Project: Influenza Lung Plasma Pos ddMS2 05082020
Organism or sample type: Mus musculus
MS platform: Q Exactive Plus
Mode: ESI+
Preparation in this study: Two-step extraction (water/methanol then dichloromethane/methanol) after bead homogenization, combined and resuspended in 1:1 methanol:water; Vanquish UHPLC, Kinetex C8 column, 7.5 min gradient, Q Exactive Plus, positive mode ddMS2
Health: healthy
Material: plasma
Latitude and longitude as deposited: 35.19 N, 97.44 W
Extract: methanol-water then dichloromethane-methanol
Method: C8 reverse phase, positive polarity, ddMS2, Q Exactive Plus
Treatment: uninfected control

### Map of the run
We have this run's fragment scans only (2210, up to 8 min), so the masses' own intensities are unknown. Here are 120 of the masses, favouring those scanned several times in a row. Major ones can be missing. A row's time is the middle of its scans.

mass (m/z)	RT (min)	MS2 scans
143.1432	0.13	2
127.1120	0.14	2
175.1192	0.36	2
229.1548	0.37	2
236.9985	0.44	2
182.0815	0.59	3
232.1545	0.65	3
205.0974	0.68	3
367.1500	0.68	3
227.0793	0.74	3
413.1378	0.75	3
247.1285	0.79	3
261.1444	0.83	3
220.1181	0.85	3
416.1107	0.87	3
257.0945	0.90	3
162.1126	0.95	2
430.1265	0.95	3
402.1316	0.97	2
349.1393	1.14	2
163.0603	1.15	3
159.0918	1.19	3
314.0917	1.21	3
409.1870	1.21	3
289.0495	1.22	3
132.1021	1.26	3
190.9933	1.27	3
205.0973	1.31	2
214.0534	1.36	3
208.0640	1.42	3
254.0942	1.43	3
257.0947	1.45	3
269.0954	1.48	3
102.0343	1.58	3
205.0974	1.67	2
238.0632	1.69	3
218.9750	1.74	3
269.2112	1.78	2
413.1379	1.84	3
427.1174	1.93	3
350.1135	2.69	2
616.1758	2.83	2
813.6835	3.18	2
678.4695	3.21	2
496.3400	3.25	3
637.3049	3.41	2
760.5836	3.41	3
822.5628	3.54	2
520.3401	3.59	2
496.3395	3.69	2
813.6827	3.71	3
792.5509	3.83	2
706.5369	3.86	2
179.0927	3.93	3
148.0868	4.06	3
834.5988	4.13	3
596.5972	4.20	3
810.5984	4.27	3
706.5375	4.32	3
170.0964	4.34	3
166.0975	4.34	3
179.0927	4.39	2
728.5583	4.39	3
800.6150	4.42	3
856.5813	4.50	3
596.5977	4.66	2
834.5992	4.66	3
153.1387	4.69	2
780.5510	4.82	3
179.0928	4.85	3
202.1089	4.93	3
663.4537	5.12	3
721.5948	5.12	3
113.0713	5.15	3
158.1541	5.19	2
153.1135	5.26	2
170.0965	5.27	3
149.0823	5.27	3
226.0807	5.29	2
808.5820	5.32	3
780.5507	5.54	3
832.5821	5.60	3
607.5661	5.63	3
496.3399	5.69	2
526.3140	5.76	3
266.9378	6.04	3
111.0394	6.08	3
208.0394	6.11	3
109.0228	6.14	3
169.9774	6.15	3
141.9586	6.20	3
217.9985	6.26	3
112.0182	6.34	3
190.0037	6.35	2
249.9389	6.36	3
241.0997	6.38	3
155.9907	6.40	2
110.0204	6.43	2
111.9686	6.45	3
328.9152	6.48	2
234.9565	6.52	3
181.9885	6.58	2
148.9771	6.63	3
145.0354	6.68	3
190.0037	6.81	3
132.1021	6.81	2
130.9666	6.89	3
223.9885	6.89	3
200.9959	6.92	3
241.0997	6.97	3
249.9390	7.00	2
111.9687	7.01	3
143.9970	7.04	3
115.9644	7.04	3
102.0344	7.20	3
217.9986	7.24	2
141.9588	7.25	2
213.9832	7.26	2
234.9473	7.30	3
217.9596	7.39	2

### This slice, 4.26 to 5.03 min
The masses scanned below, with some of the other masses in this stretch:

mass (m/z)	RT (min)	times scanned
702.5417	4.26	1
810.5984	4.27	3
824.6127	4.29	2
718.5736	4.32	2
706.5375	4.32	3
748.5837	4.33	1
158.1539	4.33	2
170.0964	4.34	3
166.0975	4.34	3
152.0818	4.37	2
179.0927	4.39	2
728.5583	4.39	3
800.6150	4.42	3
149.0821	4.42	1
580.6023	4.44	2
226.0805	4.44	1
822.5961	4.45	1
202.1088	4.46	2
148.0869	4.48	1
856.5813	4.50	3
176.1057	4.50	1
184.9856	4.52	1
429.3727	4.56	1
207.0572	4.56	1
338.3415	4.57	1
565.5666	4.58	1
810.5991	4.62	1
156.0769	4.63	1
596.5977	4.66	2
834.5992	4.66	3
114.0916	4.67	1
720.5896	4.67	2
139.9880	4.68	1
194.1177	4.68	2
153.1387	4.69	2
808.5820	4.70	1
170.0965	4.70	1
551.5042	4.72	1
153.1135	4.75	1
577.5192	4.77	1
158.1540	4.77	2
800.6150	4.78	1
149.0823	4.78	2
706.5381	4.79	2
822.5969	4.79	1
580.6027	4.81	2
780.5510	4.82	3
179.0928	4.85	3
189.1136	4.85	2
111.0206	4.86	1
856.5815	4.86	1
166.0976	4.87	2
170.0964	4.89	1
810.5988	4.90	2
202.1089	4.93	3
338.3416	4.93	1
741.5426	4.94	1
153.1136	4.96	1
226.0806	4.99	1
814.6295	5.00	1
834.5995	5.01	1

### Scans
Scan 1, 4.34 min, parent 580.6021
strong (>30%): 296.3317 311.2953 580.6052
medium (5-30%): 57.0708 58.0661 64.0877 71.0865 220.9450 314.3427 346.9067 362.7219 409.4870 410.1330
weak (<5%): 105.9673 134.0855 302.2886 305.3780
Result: Likely formula C38H77NO2 ([M+H]+, ion C38H78NO2+).
Fragment ions: 580.6052 C38H78NO2+ (precursor); 314.3427 C20H44NO+; 311.2953 C20H39O2+; 296.3317 C20H42N+; 71.0865 C5H11+; 58.0661 C3H8N+; 57.0708 C4H9+

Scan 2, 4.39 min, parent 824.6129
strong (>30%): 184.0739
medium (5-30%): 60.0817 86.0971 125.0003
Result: The ion is C47H87NO8P+.
Fragment ions: 184.0739 C5H15NO4P+; 125.0003 C2H6O4P+; 86.0971 C5H12N+; 60.0817 C3H10N+

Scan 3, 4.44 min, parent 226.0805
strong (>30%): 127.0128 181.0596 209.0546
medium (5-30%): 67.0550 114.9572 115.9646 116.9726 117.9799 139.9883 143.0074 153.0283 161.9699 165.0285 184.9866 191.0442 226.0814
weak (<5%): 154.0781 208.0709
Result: Precursor loses NH3 to 209.0546, CH3NO to 181.0596. Candidate ion formulas, none certain: C7H13N3NaO4+ 0.44.

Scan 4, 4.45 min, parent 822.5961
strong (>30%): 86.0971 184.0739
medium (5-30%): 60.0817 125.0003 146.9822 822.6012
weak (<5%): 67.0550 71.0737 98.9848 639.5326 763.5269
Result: The ion is C45H86NNaO8P+. Likely class: Glycerophospholipids. This ion alone may not settle the call.
Fragment ions: 822.6012 C45H86NNaO8P+ (precursor); 146.9822 C2H5NaO4P+; 86.0971 C5H12N+; 60.0817 C3H10N+

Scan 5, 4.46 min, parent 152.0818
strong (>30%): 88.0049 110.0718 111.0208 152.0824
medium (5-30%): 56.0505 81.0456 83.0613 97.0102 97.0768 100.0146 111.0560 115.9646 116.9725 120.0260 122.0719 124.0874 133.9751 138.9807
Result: The ion is C7H10N3O+. This scan alone may not settle the call.

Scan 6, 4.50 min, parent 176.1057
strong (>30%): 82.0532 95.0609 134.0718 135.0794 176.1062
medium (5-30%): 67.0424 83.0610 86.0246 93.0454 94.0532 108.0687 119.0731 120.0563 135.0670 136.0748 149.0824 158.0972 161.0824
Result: Low-mass fragments fit 134.0718 C7H8N3+, 120.0563 C6H6N3+, 86.0246 C3H4NO2+.

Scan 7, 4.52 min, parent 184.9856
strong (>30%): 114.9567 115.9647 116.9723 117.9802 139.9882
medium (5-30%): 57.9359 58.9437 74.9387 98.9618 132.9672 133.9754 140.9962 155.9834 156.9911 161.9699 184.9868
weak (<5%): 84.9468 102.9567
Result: Reads as inorganic or metal-containing ion.

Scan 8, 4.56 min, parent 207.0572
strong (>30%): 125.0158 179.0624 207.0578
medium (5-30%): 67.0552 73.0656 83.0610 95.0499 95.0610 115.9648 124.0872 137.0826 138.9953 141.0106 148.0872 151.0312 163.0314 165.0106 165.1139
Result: Ion formula probably C12H12ClO+.
Fragment ions: 207.0578 C12H12ClO+ (precursor); 179.0624 C11H12Cl+ (loss of CO); 165.0106 C9H6ClO+ (loss of C3H6); 163.0314 C10H8Cl+ (loss of C2H4O); 151.0312 C9H8Cl+ (loss of C3H4O); 141.0106 C7H6ClO+ (loss of C5H6); 138.9953 C7H4ClO+ (loss of C5H8); 125.0158 C7H6Cl+ (loss of C5H6O); 95.0499 C6H7O+; 73.0656 C4H9O+; 67.0552 C5H7+
Ranked candidates for C12H13ClO2 [M+H-H2O]+: 0.31 2-(2-chlorophenyl)-2-hydroxycyclohexan-1-one, O=C1CCCCC1(O)c1ccccc1Cl; 0.11 (2-chlorophenyl)-(1-hydroxycyclopentyl)methanone, O=C(c1ccccc1Cl)C1(O)CCCC1; 0.58 other

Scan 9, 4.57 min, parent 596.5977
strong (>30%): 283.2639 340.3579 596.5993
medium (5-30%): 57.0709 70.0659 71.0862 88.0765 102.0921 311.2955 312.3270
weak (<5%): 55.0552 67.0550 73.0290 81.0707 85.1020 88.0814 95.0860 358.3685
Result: The ion is C38H78NO3+.
Fragment ions: 596.5993 C38H78NO3+ (precursor); 358.3685 C22H48NO2+; 340.3579 C22H46NO+; 312.3270 C20H42NO+; 311.2955 C20H39O2+; 283.2639 C18H35O2+; 95.0860 C7H11+; 85.1020 C6H13+; 81.0707 C6H9+; 73.0290 C3H5O2+; 71.0862 C5H11+; 67.0550 C5H7+; 57.0709 C4H9+; 55.0552 C4H7+

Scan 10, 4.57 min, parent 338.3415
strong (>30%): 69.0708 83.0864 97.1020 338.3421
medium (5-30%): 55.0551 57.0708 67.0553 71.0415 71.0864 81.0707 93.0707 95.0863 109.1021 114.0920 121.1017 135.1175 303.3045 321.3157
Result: Likely formula C22H43NO ([M+H]+, ion C22H44NO+). Likely class: Fatty Acyls. This scan alone may not settle the call.
Fragment ions: 338.3421 C22H44NO+ (precursor); 321.3157 C22H41O+ (loss of NH3); 135.1175 C10H15+; 121.1017 C9H13+; 114.0920 C6H12NO+; 109.1021 C8H13+; 97.1020 C7H13+; 95.0863 C7H11+; 93.0707 C7H9+; 83.0864 C6H11+; 81.0707 C6H9+; 71.0864 C5H11+; 69.0708 C5H9+; 67.0553 C5H7+; 57.0708 C4H9+; 55.0551 C4H7+

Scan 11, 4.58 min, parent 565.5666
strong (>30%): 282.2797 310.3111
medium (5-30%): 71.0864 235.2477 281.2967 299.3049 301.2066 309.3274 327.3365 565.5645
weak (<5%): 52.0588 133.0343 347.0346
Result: [M+H]+ of C36H72N2O2; probably N-[2-(hexadecanoylamino)ethyl]octadecanamide, CCCCCCCCCCCCCCCCCC(=O)NCCNC(=O)CCCCCCCCCCCCCCC or a near isomer.
Fragment ions: 565.5645 C36H73N2O2+ (precursor); 310.3111 C20H40NO+; 309.3274 C20H41N2+; 282.2797 C18H36NO+; 281.2967 C18H37N2+; 71.0864 C5H11+

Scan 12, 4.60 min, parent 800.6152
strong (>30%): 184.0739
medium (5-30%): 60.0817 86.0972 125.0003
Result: The ion is C45H87NO8P+.
Fragment ions: 184.0739 C5H15NO4P+; 125.0003 C2H6O4P+; 86.0972 C5H12N+; 60.0817 C3H10N+

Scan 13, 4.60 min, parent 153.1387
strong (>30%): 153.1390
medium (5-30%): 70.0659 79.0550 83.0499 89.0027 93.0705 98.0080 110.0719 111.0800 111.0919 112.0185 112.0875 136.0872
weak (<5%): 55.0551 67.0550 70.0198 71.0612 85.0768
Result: The ion is C9H17N2+. This ion alone may not settle the call.

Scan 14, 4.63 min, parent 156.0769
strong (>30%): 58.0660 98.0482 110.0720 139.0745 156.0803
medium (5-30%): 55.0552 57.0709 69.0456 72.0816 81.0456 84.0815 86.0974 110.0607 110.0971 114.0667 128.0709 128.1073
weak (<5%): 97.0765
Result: Likely formula C6H9N3O2 ([M+H]+, ion C6H10N3O2+).
Fragment ions: 139.0745 C6H9N3O+•; 114.0667 C4H8N3O+ (loss of C2H2O); 110.0720 C5H8N3+ (loss of CH2O2); 97.0765 C5H9N2+ (loss of CHNO2); 84.0815 C5H10N+ (loss of CN2O2); 81.0456 C4H5N2+ (loss of C2H5NO2); 72.0816 C4H10N+ (loss of C2N2O2); 69.0456 C3H5N2+ (loss of C3H5NO2); 58.0660 C3H8N+ (loss of C3H2N2O2); 57.0709 C4H9+ (loss of C2HN3O2); 55.0552 C4H7+
Ranked candidates for C6H9N3O2 [M+H]+: 0.36 histidine, NC(Cc1c[nH]cn1)C(=O)O; 0.64 other

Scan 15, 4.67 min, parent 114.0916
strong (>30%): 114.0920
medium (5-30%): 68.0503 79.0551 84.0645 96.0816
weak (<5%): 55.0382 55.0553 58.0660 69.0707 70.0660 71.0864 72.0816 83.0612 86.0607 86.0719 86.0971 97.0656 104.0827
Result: The ion is C6H12NO+.
Fragment ions: 114.0920 C6H12NO+ (precursor); 97.0656 C6H9O+ (loss of NH3); 96.0816 C6H10N+ (loss of H2O); 86.0971 C5H12N+ (loss of CO); 86.0607 C4H8NO+ (loss of C2H4); 79.0551 C6H7+ (loss of H2O + NH3); 72.0816 C4H10N+ (loss of C2H2O); 71.0864 C5H11+ (loss of HNCO); 70.0660 C4H8N+ (loss of C2H4O); 69.0707 C5H9+ (loss of CH3NO); 68.0503 C4H6N+ (loss of C2H6O); 58.0660 C3H8N+ (loss of C3H4O); 55.0553 C4H7+ (loss of C2H5NO)

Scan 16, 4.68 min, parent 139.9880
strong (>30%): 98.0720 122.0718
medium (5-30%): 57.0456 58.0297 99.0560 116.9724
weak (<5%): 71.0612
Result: No annotation.

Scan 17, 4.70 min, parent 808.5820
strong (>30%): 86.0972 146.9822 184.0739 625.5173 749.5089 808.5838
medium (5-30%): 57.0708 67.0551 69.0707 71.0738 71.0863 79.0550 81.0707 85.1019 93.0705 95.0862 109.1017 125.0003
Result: Ion formula probably C44H84NNaO8P+.
Fragment ions: 808.5838 C44H84NNaO8P+ (precursor); 146.9822 C2H5NaO4P+; 109.1017 C8H13+; 95.0862 C7H11+; 93.0705 C7H9+; 86.0972 C5H12N+; 85.1019 C6H13+; 81.0707 C6H9+; 79.0550 C6H7+; 71.0863 C5H11+; 69.0707 C5H9+; 67.0551 C5H7+; 57.0708 C4H9+

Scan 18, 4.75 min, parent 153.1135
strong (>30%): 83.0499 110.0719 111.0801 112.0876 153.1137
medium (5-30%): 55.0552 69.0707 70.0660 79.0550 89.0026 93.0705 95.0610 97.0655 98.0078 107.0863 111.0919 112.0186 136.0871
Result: The ion is C7H13N4+.
Fragment ions: 153.1137 C7H13N4+ (precursor); 136.0871 C7H10N3+ (loss of NH3); 112.0876 C5H10N3+ (loss of C2H3N); 111.0919 C6H11N2+ (loss of CH2N2); 110.0719 C5H8N3+ (loss of C2H5N); 95.0610 C5H7N2+ (loss of C2H6N2); 70.0660 C4H8N+ (loss of C3H5N3); 69.0707 C5H9+ (loss of C2H4N4); 55.0552 C4H7+ (loss of C3H6N4)

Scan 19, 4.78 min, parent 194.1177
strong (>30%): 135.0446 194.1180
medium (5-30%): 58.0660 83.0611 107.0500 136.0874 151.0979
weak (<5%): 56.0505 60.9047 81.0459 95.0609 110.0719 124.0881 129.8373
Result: Likely formula C11H15NO2 ([M+H]+, ion C11H16NO2+). This scan alone may not settle the call.
Fragment ions: 194.1180 C11H16NO2+ (precursor); 135.0446 C8H7O2+ (loss of C3H9N); 107.0500 C7H7O+ (loss of C4H9NO); 58.0660 C3H8N+; 56.0505 C3H6N+
Ranked candidates for C11H15NO2 [M+H]+: 0.07 Butyl 4-aminobenzoate, CCCCOC(=O)c1ccc(N)cc1; 0.03 pentyl pyridine-4-carboxylate, CCCCCOC(=O)c1ccncc1; 0.90 other

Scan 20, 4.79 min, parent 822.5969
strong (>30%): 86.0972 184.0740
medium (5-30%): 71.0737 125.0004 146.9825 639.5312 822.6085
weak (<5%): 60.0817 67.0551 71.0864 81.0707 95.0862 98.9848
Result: The ion is C45H86NNaO8P+. Likely class: Glycerophospholipids. This ion alone may not settle the call.
Fragment ions: 822.6085 C45H86NNaO8P+ (precursor); 146.9825 C2H5NaO4P+; 86.0972 C5H12N+; 60.0817 C3H10N+

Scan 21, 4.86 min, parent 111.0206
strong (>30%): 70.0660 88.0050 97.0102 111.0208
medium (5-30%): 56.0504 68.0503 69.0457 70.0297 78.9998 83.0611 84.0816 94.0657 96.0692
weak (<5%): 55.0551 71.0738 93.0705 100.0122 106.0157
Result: Unassigned.

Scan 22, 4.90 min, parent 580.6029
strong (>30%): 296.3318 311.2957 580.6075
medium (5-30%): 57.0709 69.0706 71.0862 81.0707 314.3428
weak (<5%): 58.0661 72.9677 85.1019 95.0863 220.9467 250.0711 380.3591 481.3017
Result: Likely formula C38H77NO2 ([M+H]+, ion C38H78NO2+).
Fragment ions: 580.6075 C38H78NO2+ (precursor); 314.3428 C20H44NO+; 311.2957 C20H39O2+; 296.3318 C20H42N+; 95.0863 C7H11+; 85.1019 C6H13+; 81.0707 C6H9+; 71.0862 C5H11+; 69.0706 C5H9+; 58.0661 C3H8N+; 57.0709 C4H9+

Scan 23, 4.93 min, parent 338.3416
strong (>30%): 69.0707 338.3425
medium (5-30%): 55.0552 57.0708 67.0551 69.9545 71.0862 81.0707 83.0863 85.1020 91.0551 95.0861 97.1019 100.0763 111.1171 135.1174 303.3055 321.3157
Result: A weak lead: FA 22:1 amide, C22H43NO, [M+H]+.
Fragment ions: 338.3425 C22H44NO+ (precursor); 321.3157 C22H41O+ (loss of NH3); 303.3055 C22H39+ (loss of H2O + NH3); 135.1174 C10H15+; 111.1171 C8H15+; 100.0763 C5H10NO+; 97.1019 C7H13+; 95.0861 C7H11+; 91.0551 C7H7+; 85.1020 C6H13+; 83.0863 C6H11+; 81.0707 C6H9+; 71.0862 C5H11+; 69.0707 C5H9+; 67.0551 C5H7+; 57.0708 C4H9+; 55.0552 C4H7+

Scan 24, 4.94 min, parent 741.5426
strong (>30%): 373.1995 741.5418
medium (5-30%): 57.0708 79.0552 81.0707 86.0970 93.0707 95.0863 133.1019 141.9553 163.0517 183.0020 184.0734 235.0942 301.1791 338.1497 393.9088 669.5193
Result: Low-mass fragments fit 133.1019 C10H13+, 95.0863 C7H11+, 93.0707 C7H9+, 86.0970 C5H12N+, 81.0707 C6H9+, 79.0552 C6H7+, 57.0708 C4H9+.

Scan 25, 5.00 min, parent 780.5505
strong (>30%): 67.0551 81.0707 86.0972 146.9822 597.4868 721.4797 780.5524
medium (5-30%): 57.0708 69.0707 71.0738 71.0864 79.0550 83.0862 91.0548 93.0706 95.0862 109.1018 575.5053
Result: Likely formula C42H80NO8P ([M+Na]+, ion C42H80NNaO8P+).
Fragment ions: 780.5524 C42H80NNaO8P+ (precursor); 721.4797 C39H71NaO8P+ (loss of C3H9N); 146.9822 C2H5NaO4P+; 109.1018 C8H13+; 95.0862 C7H11+; 93.0706 C7H9+; 91.0548 C7H7+; 86.0972 C5H12N+; 83.0862 C6H11+; 81.0707 C6H9+; 79.0550 C6H7+; 71.0864 C5H11+; 69.0707 C5H9+; 67.0551 C5H7+; 57.0708 C4H9+

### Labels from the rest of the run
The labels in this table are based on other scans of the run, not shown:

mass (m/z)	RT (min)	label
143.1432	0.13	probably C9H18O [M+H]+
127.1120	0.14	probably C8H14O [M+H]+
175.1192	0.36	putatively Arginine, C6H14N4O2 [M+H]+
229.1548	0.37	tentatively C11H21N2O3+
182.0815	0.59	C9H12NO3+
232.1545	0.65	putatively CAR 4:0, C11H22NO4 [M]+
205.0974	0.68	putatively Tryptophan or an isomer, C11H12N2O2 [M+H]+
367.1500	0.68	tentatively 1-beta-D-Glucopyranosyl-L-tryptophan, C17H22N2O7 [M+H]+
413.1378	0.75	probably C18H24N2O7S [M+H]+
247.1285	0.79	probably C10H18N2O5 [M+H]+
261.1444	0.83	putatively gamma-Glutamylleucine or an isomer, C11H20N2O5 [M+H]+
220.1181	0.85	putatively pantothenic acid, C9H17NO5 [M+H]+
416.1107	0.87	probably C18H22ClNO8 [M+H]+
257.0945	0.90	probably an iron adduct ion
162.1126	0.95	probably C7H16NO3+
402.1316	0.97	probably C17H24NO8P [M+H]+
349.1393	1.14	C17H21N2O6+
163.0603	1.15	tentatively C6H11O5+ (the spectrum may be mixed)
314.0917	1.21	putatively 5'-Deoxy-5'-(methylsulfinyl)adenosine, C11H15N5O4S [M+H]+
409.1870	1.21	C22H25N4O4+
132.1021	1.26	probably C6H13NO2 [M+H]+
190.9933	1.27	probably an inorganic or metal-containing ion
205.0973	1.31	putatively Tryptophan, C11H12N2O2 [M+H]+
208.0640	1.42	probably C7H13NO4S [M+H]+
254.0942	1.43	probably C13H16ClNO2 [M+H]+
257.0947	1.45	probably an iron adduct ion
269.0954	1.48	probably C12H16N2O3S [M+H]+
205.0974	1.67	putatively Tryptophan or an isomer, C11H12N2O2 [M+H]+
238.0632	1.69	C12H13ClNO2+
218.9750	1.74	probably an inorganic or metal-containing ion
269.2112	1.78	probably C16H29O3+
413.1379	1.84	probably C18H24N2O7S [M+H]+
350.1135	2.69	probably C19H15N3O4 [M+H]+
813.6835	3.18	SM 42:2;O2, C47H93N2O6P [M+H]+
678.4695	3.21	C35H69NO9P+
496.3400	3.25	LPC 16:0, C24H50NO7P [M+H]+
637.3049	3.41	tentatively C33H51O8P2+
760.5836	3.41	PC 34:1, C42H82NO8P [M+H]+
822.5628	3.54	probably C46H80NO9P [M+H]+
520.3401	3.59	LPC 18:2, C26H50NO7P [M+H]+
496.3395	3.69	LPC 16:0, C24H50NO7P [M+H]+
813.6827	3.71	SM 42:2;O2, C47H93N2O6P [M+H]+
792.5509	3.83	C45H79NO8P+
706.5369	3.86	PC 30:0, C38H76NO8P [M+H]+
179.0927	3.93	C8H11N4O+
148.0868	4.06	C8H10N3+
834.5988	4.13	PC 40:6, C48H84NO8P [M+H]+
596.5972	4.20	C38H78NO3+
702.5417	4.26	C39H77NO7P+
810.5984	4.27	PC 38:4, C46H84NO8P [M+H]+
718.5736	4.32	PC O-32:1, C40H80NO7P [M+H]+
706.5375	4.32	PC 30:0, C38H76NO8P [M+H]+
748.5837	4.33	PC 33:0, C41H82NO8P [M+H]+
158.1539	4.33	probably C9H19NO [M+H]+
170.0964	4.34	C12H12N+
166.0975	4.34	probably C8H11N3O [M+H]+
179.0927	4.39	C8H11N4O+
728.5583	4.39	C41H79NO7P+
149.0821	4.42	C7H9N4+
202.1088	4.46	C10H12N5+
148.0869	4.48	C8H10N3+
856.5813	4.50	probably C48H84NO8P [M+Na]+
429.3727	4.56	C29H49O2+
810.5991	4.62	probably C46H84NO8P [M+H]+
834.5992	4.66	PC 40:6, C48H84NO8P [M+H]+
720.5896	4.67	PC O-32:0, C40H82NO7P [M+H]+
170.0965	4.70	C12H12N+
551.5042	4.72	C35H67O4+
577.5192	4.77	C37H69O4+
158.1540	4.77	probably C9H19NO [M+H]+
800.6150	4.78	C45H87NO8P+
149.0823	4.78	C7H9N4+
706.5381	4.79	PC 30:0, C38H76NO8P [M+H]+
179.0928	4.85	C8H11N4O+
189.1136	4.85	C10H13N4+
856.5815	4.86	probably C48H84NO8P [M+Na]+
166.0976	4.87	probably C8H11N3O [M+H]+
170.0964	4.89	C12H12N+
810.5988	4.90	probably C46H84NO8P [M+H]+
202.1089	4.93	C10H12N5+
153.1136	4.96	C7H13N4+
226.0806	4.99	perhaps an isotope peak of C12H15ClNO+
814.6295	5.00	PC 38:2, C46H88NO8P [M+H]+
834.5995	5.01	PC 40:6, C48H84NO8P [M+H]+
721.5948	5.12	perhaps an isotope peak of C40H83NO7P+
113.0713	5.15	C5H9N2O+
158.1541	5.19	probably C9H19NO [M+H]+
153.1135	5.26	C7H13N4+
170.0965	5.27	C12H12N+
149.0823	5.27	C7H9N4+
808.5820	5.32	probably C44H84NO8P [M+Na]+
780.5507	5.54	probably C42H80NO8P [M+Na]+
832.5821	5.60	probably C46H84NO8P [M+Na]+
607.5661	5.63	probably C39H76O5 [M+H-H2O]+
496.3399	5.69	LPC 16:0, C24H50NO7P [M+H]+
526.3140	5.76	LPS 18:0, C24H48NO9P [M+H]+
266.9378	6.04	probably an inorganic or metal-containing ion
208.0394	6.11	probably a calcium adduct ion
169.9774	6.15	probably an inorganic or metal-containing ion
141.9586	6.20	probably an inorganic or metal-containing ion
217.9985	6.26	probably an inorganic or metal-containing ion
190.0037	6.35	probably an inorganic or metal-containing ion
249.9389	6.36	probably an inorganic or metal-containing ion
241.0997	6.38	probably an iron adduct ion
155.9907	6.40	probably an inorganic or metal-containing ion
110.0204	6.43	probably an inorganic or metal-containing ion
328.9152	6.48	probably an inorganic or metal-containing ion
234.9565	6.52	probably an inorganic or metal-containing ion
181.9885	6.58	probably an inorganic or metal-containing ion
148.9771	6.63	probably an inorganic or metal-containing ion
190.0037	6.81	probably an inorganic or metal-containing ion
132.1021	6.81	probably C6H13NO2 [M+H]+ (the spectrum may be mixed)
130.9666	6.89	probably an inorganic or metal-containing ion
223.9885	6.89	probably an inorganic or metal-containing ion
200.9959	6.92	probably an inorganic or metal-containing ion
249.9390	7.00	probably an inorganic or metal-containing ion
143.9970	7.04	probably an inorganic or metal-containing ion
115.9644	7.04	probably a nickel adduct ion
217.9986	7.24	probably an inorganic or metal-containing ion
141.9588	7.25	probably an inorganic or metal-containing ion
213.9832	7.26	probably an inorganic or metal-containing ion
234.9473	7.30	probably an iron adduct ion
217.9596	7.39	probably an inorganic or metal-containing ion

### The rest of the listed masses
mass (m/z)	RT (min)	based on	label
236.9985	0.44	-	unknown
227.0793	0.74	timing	probably [M+Na]+ of the molecule that gives 205.0974 (putatively Tryptophan or an isomer)
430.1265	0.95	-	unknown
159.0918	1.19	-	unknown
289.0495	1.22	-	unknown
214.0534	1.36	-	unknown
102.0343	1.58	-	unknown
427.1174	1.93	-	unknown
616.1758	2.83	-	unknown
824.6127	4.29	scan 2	C47H87NO8P+
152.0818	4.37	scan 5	probably C7H10N3O+
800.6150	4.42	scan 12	C45H87NO8P+
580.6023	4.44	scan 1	probably C38H77NO2 [M+H]+
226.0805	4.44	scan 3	unknown
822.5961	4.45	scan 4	probably C45H86NNaO8P+
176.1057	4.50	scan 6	unknown
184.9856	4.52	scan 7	probably an inorganic or metal-containing ion
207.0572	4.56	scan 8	tentatively C12H12ClO+
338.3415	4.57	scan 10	probably C22H43NO [M+H]+
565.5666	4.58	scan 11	likely N-[2-(hexadecanoylamino)ethyl]octadecanamide or an isomer, C36H72N2O2 [M+H]+, usually a lab contaminant
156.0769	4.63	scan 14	probably C6H9N3O2 [M+H]+
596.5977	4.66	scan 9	C38H78NO3+
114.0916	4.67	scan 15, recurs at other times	C6H12NO+ (perhaps background, or a peak's tail)
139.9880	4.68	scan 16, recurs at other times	unknown (perhaps background, or a peak's tail)
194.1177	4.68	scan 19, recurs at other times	probably C11H15NO2 [M+H]+ (perhaps background, or a peak's tail)
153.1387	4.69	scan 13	probably C9H17N2+
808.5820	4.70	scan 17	tentatively C44H84NNaO8P+
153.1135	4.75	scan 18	C7H13N4+
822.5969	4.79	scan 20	probably C45H86NNaO8P+
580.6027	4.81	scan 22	probably C38H77NO2 [M+H]+
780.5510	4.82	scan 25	probably C42H80NO8P [M+Na]+
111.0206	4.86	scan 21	unknown
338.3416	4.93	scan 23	tentatively FA 22:1 amide, C22H43NO [M+H]+, usually a lab contaminant
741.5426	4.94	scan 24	unknown
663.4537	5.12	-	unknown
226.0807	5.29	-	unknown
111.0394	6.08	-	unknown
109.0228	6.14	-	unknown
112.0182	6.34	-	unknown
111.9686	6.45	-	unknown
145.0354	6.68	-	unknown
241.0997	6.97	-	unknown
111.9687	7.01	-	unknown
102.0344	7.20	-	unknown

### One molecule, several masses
- At 0.68 min, 2 masses probably come from one molecule, putatively Tryptophan or an isomer (C11H12N2O2): 205.0974 [M+H]+ and 227.0793 [M+Na]+.